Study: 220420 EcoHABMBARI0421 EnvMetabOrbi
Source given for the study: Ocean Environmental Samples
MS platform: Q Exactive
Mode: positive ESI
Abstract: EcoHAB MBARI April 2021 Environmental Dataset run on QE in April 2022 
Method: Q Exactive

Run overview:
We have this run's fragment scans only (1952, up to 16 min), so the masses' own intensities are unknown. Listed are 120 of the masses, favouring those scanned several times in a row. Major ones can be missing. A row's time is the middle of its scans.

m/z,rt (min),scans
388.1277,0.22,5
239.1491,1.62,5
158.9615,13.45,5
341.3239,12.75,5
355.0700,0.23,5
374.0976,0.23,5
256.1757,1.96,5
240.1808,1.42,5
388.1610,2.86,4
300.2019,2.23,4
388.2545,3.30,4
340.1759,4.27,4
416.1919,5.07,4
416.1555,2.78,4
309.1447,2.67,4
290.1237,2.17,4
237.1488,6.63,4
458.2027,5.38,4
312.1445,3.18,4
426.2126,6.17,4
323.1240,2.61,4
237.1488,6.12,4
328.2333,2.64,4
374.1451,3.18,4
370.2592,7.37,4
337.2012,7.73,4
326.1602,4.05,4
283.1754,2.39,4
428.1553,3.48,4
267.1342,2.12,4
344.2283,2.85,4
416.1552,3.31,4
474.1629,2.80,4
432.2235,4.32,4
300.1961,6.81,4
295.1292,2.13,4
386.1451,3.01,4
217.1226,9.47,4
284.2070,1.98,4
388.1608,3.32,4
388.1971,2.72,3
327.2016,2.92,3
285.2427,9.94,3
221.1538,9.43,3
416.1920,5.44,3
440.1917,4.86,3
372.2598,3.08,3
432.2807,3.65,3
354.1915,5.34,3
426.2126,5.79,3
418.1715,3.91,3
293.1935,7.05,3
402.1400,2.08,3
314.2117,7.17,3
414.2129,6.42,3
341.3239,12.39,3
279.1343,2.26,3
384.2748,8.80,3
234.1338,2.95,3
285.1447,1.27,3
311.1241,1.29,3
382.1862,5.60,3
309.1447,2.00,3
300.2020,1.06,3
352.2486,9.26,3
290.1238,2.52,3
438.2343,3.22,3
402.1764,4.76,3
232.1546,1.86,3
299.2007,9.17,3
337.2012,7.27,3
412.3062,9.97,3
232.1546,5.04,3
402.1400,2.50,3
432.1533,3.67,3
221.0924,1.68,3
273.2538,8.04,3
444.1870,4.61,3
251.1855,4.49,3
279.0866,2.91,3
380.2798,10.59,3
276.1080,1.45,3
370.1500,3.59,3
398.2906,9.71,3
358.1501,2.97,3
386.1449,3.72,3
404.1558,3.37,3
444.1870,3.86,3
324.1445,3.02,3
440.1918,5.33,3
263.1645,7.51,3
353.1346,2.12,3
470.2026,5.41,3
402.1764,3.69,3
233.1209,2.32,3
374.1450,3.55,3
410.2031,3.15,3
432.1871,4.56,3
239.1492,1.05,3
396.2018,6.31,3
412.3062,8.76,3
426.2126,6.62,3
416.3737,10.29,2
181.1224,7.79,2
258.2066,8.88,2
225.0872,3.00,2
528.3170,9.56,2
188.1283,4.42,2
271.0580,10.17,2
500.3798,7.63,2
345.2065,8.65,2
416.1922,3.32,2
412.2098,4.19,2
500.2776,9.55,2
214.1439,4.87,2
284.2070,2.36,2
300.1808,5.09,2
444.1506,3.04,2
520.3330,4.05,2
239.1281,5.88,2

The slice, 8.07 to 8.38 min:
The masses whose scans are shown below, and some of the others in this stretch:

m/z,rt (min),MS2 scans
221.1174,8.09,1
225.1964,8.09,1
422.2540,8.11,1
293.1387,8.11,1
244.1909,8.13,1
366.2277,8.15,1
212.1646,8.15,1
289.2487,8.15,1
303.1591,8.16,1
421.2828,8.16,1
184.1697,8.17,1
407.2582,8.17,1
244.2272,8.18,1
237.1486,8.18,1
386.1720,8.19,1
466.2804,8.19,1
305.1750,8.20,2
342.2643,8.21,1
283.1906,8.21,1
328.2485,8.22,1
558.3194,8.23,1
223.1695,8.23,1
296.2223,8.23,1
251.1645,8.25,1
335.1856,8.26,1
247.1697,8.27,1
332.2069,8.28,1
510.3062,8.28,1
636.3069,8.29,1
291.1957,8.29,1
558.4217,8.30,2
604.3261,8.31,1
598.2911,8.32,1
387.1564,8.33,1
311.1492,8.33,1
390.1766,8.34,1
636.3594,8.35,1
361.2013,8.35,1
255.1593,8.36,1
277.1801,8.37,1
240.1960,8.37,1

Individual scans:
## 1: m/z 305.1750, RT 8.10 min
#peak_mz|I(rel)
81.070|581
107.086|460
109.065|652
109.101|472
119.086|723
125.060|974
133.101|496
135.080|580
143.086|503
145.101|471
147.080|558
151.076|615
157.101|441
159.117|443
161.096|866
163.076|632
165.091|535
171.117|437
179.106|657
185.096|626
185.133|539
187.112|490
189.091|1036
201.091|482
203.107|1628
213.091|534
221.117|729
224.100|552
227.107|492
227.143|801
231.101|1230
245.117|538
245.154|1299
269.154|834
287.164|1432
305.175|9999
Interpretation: Composition C18H25O4+; not identified further. Confidence 1.00.
Peak formulas, by exact mass: 81.070 = C6H9+; 107.086 = C8H11+ (loss of C10H14O4); 109.065 = C7H9O+ (loss of C11H16O3); 109.101 = C8H13+ (loss of C10H12O4); 119.086 = C9H11+ (loss of C9H14O4); 125.060 = C7H9O2+ (loss of C11H16O2); 133.101 = C10H13+ (loss of C8H12O4); 135.080 = C9H11O+ (loss of C9H14O3); 143.086 = C11H11+ (loss of C7H14O4); 145.101 = C11H13+ (loss of C7H12O4); 147.080 = C10H11O+ (loss of C8H14O3); 151.076 = C9H11O2+ (loss of C9H14O2); 157.101 = C12H13+ (loss of C6H12O4); 159.117 = C12H15+ (loss of C6H10O4); 161.096 = C11H13O+ (loss of C7H12O3); 163.076 = C10H11O2+ (loss of C8H14O2); 165.091 = C10H13O2+ (loss of C8H12O2); 171.117 = C13H15+ (loss of C5H10O4); 179.106 = C11H15O2+ (loss of C7H10O2); 185.096 = C13H13O+ (loss of C5H12O3); 185.133 = C14H17+ (loss of C4H8O4); 187.112 = C13H15O+ (loss of C5H10O3); 189.091 = C12H13O2+ (loss of C6H12O2); 201.091 = C13H13O2+ (loss of C5H12O2); 203.107 = C13H15O2+ (loss of C5H10O2); 221.117 = C13H17O3+ (loss of C5H8O); 227.107 = C15H15O2+; 227.143 = C16H19O+ (loss of C2H6O3); 231.101 = C14H15O3+ (loss of C4H10O); 245.117 = C15H17O3+ (loss of C3H8O); 245.154 = C16H21O2+ (loss of C2H4O2); 269.154 = C18H21O2+ (loss of 2 H2O); 287.164 = C18H23O3+ (loss of H2O); 305.175 = C18H25O4+ precursor

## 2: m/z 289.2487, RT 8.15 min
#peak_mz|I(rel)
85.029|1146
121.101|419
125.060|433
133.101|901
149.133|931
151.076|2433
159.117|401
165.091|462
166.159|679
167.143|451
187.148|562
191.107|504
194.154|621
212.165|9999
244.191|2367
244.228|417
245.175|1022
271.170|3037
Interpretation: Best ion formula, uncertain: C15H33N2O3+. Confidence 0.64.
Peak formulas, by exact mass: 85.029 = C4H5O2+; 121.101 = C9H13+; 125.060 = C7H9O2+; 133.101 = C10H13+; 149.133 = C11H17+; 151.076 = C9H11O2+; 194.154 = C12H20NO+; 212.165 = C12H22NO2+; 244.191 = C13H26NO3+ (loss of C2H7N); 244.228 = C14H30NO2+ (loss of CH3NO)

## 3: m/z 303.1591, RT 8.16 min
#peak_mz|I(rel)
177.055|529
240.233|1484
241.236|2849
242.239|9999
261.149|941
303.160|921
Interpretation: Composition C18H23O4+; not identified further. This scan alone may not settle the call. Some main peaks are unassigned, so the spectrum may be mixed.

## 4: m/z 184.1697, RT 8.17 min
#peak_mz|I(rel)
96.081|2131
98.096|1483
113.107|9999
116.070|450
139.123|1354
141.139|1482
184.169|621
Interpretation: Best ion formula, uncertain: C11H22NO+. The call may need more than this one scan. Some main peaks are unassigned, so the spectrum may be mixed.

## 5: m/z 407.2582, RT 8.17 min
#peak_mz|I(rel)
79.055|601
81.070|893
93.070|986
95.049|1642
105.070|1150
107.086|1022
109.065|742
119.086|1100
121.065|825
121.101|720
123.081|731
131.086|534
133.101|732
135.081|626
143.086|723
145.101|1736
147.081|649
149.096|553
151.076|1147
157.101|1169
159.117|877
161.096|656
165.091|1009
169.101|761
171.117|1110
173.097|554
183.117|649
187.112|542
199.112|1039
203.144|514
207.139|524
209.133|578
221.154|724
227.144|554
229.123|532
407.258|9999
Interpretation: Best ion formula, uncertain: C27H35O3+. Confidence 0.84.
Peak formulas, by exact mass: 79.055 = C6H7+; 81.070 = C6H9+; 93.070 = C7H9+; 95.049 = C6H7O+; 105.070 = C8H9+; 107.086 = C8H11+; 109.065 = C7H9O+; 119.086 = C9H11+; 121.065 = C8H9O+; 121.101 = C9H13+; 123.081 = C8H11O+; 131.086 = C10H11+; 133.101 = C10H13+; 135.081 = C9H11O+; 143.086 = C11H11+; 145.101 = C11H13+; 147.081 = C10H11O+; 149.096 = C10H13O+; 151.076 = C9H11O2+; 157.101 = C12H13+; 159.117 = C12H15+; 161.096 = C11H13O+; 165.091 = C10H13O2+; 169.101 = C13H13+; 171.117 = C13H15+; 173.097 = C12H13O+; 183.117 = C14H15+; 187.112 = C13H15O+; 199.112 = C14H15O+; 203.144 = C14H19O+; 207.139 = C13H19O2+; 209.133 = C16H17+ (loss of C11H18O3); 221.154 = C14H21O2+ (loss of C13H14O); 227.144 = C16H19O+ (loss of C11H16O2); 229.123 = C15H17O2+ (loss of C12H18O); 407.258 = C27H35O3+ precursor

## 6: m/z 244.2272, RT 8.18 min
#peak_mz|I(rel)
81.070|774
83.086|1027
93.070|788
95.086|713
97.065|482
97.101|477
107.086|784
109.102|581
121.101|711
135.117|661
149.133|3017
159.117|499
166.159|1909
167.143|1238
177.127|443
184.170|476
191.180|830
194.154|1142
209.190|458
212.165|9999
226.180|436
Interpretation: Composition C14H30NO2+; not identified further. Some main peaks are unassigned, so the spectrum may be mixed.

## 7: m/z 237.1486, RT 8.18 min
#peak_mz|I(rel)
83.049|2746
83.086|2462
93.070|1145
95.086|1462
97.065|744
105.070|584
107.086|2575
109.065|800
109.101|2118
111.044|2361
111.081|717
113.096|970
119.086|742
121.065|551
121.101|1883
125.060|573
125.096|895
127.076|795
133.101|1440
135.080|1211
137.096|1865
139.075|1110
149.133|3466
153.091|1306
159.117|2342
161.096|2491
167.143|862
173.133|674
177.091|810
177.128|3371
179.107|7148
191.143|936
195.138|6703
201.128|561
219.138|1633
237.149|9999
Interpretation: C14H21O3+; most likely C14H20O3 as [M+H]+. No structure assigned. Confidence 0.78.
Peak formulas, by exact mass: 83.049 = C5H7O+ (loss of C9H14O2); 83.086 = C6H11+ (loss of C8H10O3); 93.070 = C7H9+ (loss of C7H12O3); 95.086 = C7H11+ (loss of C7H10O3); 97.065 = C6H9O+ (loss of C8H12O2); 105.070 = C8H9+ (loss of C6H12O3); 107.086 = C8H11+ (loss of C6H10O3); 109.065 = C7H9O+ (loss of C7H12O2); 109.101 = C8H13+ (loss of C6H8O3); 111.044 = C6H7O2+ (loss of C8H14O); 111.081 = C7H11O+ (loss of C7H10O2); 113.096 = C7H13O+ (loss of C7H8O2); 119.086 = C9H11+ (loss of C5H10O3); 121.065 = C8H9O+ (loss of C6H12O2); 121.101 = C9H13+ (loss of C5H8O3); 125.060 = C7H9O2+ (loss of C7H12O); 125.096 = C8H13O+ (loss of C6H8O2); 127.076 = C7H11O2+ (loss of C7H10O); 133.101 = C10H13+ (loss of C4H8O3); 135.080 = C9H11O+ (loss of C5H10O2); 137.096 = C9H13O+ (loss of C5H8O2); 139.075 = C8H11O2+ (loss of C6H10O); 149.133 = C11H17+ (loss of C3H4O3); 153.091 = C9H13O2+ (loss of C5H8O); 159.117 = C12H15+ (loss of C2H6O3); 161.096 = C11H13O+ (loss of C3H8O2); 167.143 = C11H19O+ (loss of C3H2O2); 173.133 = C13H17+ (loss of CH2O2 + H2O); 177.091 = C11H13O2+ (loss of C3H8O); 177.128 = C12H17O+ (loss of C2H4O2); 179.107 = C11H15O2+ (loss of C3H6O); 191.143 = C13H19O+ (loss of CH2O2); 195.138 = C12H19O2+ (loss of C2H2O); 201.128 = C14H17O+ (loss of 2 H2O); 219.138 = C14H19O2+ (loss of H2O); 237.149 = C14H21O3+ precursor

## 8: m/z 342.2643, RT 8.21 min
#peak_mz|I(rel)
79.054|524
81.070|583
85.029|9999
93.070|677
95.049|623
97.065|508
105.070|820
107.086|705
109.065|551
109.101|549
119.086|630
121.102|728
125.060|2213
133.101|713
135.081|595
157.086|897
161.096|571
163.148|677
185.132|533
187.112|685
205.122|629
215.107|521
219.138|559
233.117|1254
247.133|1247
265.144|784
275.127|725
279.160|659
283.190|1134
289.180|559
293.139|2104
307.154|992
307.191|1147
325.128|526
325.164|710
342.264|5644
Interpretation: Best ion formula, uncertain: C19H36NO4+. Confidence 0.79.
Peak formulas, by exact mass: 79.054 = C6H7+; 81.070 = C6H9+; 85.029 = C4H5O2+; 93.070 = C7H9+; 95.049 = C6H7O+; 97.065 = C6H9O+; 105.070 = C8H9+; 107.086 = C8H11+; 109.065 = C7H9O+; 109.101 = C8H13+; 119.086 = C9H11+; 121.102 = C9H13+; 125.060 = C7H9O2+; 133.101 = C10H13+; 135.081 = C9H11O+; 157.086 = C8H13O3+ (loss of C11H23NO); 161.096 = C11H13O+; 163.148 = C12H19+ (loss of C7H17NO4); 185.132 = C14H17+; 187.112 = C13H15O+; 283.190 = C16H27O4+ (loss of C3H9N); 342.264 = C19H36NO4+ precursor

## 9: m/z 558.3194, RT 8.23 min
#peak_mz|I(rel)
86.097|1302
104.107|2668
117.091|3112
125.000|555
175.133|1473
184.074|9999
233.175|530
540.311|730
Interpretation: A weak lead: LPC 20:5;O, C28H48NO8P, [M+H]+. Confidence 0.60.
Peak formulas, by exact mass: 86.097 = C5H12N+; 104.107 = C5H14NO+; 117.091 = C6H13O2+; 125.000 = C2H6O4P+; 175.133 = C9H19O3+; 184.074 = C5H15NO4P+; 233.175 = C12H25O4+; 540.311 = C28H47NO7P+ (loss of H2O)

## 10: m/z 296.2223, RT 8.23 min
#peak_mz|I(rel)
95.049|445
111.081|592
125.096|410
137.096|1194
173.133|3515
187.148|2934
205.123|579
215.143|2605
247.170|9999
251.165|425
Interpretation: C17H30NO3+; most likely C17H26O3 as [M+NH4]+. No structure assigned. Confidence 0.98.
Peak formulas, by exact mass: 95.049 = C6H7O+; 111.081 = C7H11O+ (loss of C10H19NO2); 125.096 = C8H13O+ (loss of C9H17NO2); 137.096 = C9H13O+ (loss of C8H17NO2); 187.148 = C14H19+; 215.143 = C15H19O+; 247.170 = C16H23O2+; 251.165 = C15H23O3+ (loss of C2H7N)

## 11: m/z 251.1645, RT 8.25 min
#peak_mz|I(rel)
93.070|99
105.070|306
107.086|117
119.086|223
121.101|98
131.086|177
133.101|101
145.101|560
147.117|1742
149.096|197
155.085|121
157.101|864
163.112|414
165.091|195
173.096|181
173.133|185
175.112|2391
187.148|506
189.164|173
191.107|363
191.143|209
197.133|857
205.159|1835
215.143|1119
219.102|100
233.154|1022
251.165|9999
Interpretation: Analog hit: Damsin | C=C1C(=O)OC2C1CCC(C)C1CCC(=O)C12C | [M+H]+ | delta +2.0157 | +H2. (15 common, 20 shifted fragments) So [M+H]+ of C15H22O3. Suggests two more hydrogens (a reduced form). Treat the relationship as a lead only.
Peak formulas, by exact mass: 93.070 = C7H9+ (loss of C8H14O3); 105.070 = C8H9+ (loss of C7H14O3); 107.086 = C8H11+ (loss of C7H12O3); 119.086 = C9H11+ (loss of C6H12O3); 121.101 = C9H13+ (loss of C6H10O3); 131.086 = C10H11+ (loss of C5H12O3); 133.101 = C10H13+ (loss of C5H10O3); 145.101 = C11H13+ (loss of C4H10O3); 147.117 = C11H15+ (loss of C4H8O3); 149.096 = C10H13O+ (loss of C5H10O2); 157.101 = C12H13+; 163.112 = C11H15O+ (loss of C4H8O2); 173.096 = C12H13O+; 173.133 = C13H17+ (loss of C2H6O3); 175.112 = C12H15O+ (loss of C3H8O2); 187.148 = C14H19+ (loss of CH2O2 + H2O); 189.164 = C14H21+ (loss of CH2O3); 191.107 = C12H15O2+ (loss of C3H8O); 191.143 = C13H19O+ (loss of C2H4O2); 197.133 = C15H17+ (loss of 3 H2O); 205.159 = C14H21O+ (loss of CH2O2); 215.143 = C15H19O+ (loss of 2 H2O); 233.154 = C15H21O2+ (loss of H2O); 251.165 = C15H23O3+ precursor

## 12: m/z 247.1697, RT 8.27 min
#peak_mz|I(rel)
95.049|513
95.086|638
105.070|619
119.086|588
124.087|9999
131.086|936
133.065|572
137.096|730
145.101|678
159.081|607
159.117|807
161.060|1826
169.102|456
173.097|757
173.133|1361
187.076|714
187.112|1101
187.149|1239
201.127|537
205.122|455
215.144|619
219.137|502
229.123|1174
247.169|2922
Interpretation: Best ion formula, uncertain: C16H23O2+.

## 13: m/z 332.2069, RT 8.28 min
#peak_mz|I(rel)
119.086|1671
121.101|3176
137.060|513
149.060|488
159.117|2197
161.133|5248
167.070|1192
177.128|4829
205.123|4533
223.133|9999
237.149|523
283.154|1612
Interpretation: Composition C16H30NO6+; not identified further. Confidence 1.00.
Peak formulas, by exact mass: 119.086 = C9H11+; 121.101 = C9H13+; 137.060 = C8H9O2+; 149.060 = C9H9O2+; 159.117 = C12H15+; 161.133 = C12H17+; 167.070 = C9H11O3+; 177.128 = C12H17O+; 205.123 = C13H17O2+; 223.133 = C13H19O3+; 237.149 = C14H21O3+; 283.154 = C15H23O5+

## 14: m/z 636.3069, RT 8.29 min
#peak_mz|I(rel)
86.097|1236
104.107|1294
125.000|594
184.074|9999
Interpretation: Formula candidates: C29H52NO10P2+, score 0.46. Fragments with one fitting formula: 104.107 C5H14NO+, 86.097 C5H12N+.

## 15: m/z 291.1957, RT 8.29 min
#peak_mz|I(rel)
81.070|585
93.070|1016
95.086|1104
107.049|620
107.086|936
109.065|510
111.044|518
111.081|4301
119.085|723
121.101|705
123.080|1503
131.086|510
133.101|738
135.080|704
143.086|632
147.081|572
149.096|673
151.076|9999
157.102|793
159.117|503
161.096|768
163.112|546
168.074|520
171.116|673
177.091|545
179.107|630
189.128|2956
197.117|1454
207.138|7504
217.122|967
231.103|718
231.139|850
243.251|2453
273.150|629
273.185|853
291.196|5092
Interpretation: Composition C18H27O3+; not identified further. Confidence 0.99.
Peak formulas, by exact mass: 81.070 = C6H9+; 93.070 = C7H9+ (loss of C11H18O3); 95.086 = C7H11+ (loss of C11H16O3); 107.049 = C7H7O+ (loss of C11H20O2); 107.086 = C8H11+ (loss of C10H16O3); 109.065 = C7H9O+ (loss of C11H18O2); 111.044 = C6H7O2+ (loss of C12H20O); 111.081 = C7H11O+ (loss of C11H16O2); 119.085 = C9H11+ (loss of C9H16O3); 121.101 = C9H13+ (loss of C9H14O3); 123.080 = C8H11O+ (loss of C10H16O2); 131.086 = C10H11+ (loss of C8H16O3); 133.101 = C10H13+ (loss of C8H14O3); 143.086 = C11H11+ (loss of C7H16O3); 147.081 = C10H11O+ (loss of C8H16O2); 149.096 = C10H13O+ (loss of C8H14O2); 151.076 = C9H11O2+ (loss of C9H16O); 157.102 = C12H13+ (loss of C6H14O3); 159.117 = C12H15+ (loss of C6H12O3); 161.096 = C11H13O+ (loss of C7H14O2); 163.112 = C11H15O+ (loss of C7H12O2); 171.116 = C13H15+ (loss of C5H12O3); 177.091 = C11H13O2+ (loss of C7H14O); 179.107 = C11H15O2+ (loss of C7H12O); 189.128 = C13H17O+ (loss of C5H10O2); 197.117 = C11H17O3+ (loss of C7H10); 207.138 = C13H19O2+ (loss of C5H8O); 217.122 = C14H17O2+ (loss of C4H10O); 231.139 = C15H19O2+ (loss of C3H8O); 273.185 = C18H25O2+ (loss of H2O); 291.196 = C18H27O3+ precursor

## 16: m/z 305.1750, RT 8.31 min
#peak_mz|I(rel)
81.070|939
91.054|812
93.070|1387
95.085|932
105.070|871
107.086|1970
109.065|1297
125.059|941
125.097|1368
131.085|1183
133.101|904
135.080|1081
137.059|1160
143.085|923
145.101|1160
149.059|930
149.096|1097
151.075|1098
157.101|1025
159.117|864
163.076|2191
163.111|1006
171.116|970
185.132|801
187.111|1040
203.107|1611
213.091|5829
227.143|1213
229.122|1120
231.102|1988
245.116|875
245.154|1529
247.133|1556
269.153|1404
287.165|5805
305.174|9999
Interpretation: Composition C18H25O4+; not identified further. Confidence 1.00.
Peak formulas, by exact mass: 81.070 = C6H9+; 91.054 = C7H7+; 93.070 = C7H9+; 95.085 = C7H11+; 105.070 = C8H9+; 107.086 = C8H11+ (loss of C10H14O4); 109.065 = C7H9O+ (loss of C11H16O3); 125.059 = C7H9O2+ (loss of C11H16O2); 125.097 = C8H13O+ (loss of C10H12O3); 131.085 = C10H11+ (loss of C8H14O4); 133.101 = C10H13+ (loss of C8H12O4); 135.080 = C9H11O+ (loss of C9H14O3); 137.059 = C8H9O2+ (loss of C10H16O2); 143.085 = C11H11+ (loss of C7H14O4); 145.101 = C11H13+ (loss of C7H12O4); 149.059 = C9H9O2+ (loss of C9H16O2); 149.096 = C10H13O+ (loss of C8H12O3); 151.075 = C9H11O2+ (loss of C9H14O2); 157.101 = C12H13+ (loss of C6H12O4); 159.117 = C12H15+ (loss of C6H10O4); 163.076 = C10H11O2+ (loss of C8H14O2); 163.111 = C11H15O+ (loss of C7H10O3); 171.116 = C13H15+ (loss of C5H10O4); 185.132 = C14H17+ (loss of C4H8O4); 187.111 = C13H15O+ (loss of C5H10O3); 203.107 = C13H15O2+ (loss of C5H10O2); 227.143 = C16H19O+ (loss of C2H6O3); 229.122 = C15H17O2+ (loss of C3H8O2); 231.102 = C14H15O3+ (loss of C4H10O); 245.154 = C16H21O2+ (loss of C2H4O2); 247.133 = C15H19O3+ (loss of C3H6O); 287.165 = C18H23O3+ (loss of H2O); 305.174 = C18H25O4+ precursor

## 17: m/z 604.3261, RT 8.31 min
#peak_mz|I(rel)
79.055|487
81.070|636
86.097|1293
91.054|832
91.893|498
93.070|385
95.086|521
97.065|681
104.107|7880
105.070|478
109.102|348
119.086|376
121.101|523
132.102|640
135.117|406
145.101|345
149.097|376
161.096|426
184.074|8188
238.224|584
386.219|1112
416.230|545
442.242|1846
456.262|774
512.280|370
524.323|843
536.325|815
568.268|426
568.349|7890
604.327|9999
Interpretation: Fragments with one fitting formula: 132.102 C6H14NO2+, 121.101 C9H13+, 105.070 C8H9+, 104.107 C5H14NO+, 97.065 C6H9O+, 95.086 C7H11+, 91.054 C7H7+, 86.097 C5H12N+, 81.070 C6H9+, 79.055 C6H7+. Often a marker: 104.107 (choline); isomers are possible.

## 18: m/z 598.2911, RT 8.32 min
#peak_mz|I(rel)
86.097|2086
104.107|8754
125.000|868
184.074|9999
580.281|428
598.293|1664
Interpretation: A weak lead: PC 20:3, C28H50NO8P, [M+K]+. Confidence 0.68.
Peak formulas, by exact mass: 86.097 = C5H12N+; 104.107 = C5H14NO+; 580.281 = C28H48KNO7P+ (loss of H2O); 598.293 = C28H50KNO8P+ precursor

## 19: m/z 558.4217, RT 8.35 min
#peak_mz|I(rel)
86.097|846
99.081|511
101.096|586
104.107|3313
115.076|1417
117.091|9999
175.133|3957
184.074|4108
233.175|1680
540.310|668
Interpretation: Fragments with one fitting formula: 117.091 C6H13O2+, 115.076 C6H11O2+, 104.107 C5H14NO+, 101.096 C6H13O+, 99.081 C6H11O+, 86.097 C5H12N+. Often a marker: 104.107 (choline); isomers are possible.

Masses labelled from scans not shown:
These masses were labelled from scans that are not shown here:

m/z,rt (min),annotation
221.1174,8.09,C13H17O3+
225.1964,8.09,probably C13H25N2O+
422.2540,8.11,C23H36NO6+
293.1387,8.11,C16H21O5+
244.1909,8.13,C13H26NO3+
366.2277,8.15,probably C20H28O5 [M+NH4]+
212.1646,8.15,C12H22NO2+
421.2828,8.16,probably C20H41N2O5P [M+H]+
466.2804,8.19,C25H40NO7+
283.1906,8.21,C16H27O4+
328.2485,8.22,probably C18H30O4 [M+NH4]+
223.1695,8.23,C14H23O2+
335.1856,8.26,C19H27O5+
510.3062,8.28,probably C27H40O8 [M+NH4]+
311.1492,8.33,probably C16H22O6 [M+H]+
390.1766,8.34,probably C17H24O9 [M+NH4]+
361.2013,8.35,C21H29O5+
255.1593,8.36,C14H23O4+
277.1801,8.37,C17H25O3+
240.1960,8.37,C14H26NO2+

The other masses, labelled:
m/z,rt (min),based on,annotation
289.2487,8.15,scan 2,tentatively C15H33N2O3+
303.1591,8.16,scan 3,probably C18H23O4+ (the spectrum may be mixed)
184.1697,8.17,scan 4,tentatively C11H22NO+ (the spectrum may be mixed)
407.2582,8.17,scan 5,tentatively C27H35O3+
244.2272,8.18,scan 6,probably C14H30NO2+ (the spectrum may be mixed)
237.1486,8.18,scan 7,probably C14H20O3 [M+H]+
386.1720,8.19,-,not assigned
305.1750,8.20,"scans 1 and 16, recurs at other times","C18H25O4+ (perhaps background, or a peak's tail)"
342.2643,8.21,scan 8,tentatively C19H36NO4+
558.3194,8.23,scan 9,"tentatively LPC 20:5;O, C28H48NO8P [M+H]+"
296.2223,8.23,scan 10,probably C17H26O3 [M+NH4]+
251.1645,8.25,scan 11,probably C15H22O3 [M+H]+
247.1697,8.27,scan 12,tentatively C16H23O2+
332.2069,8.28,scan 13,C16H30NO6+
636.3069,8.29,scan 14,not assigned
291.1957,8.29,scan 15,C18H27O3+
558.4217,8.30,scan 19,not assigned
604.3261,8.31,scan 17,not assigned
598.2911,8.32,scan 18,"tentatively PC 20:3, C28H50NO8P [M+K]+"
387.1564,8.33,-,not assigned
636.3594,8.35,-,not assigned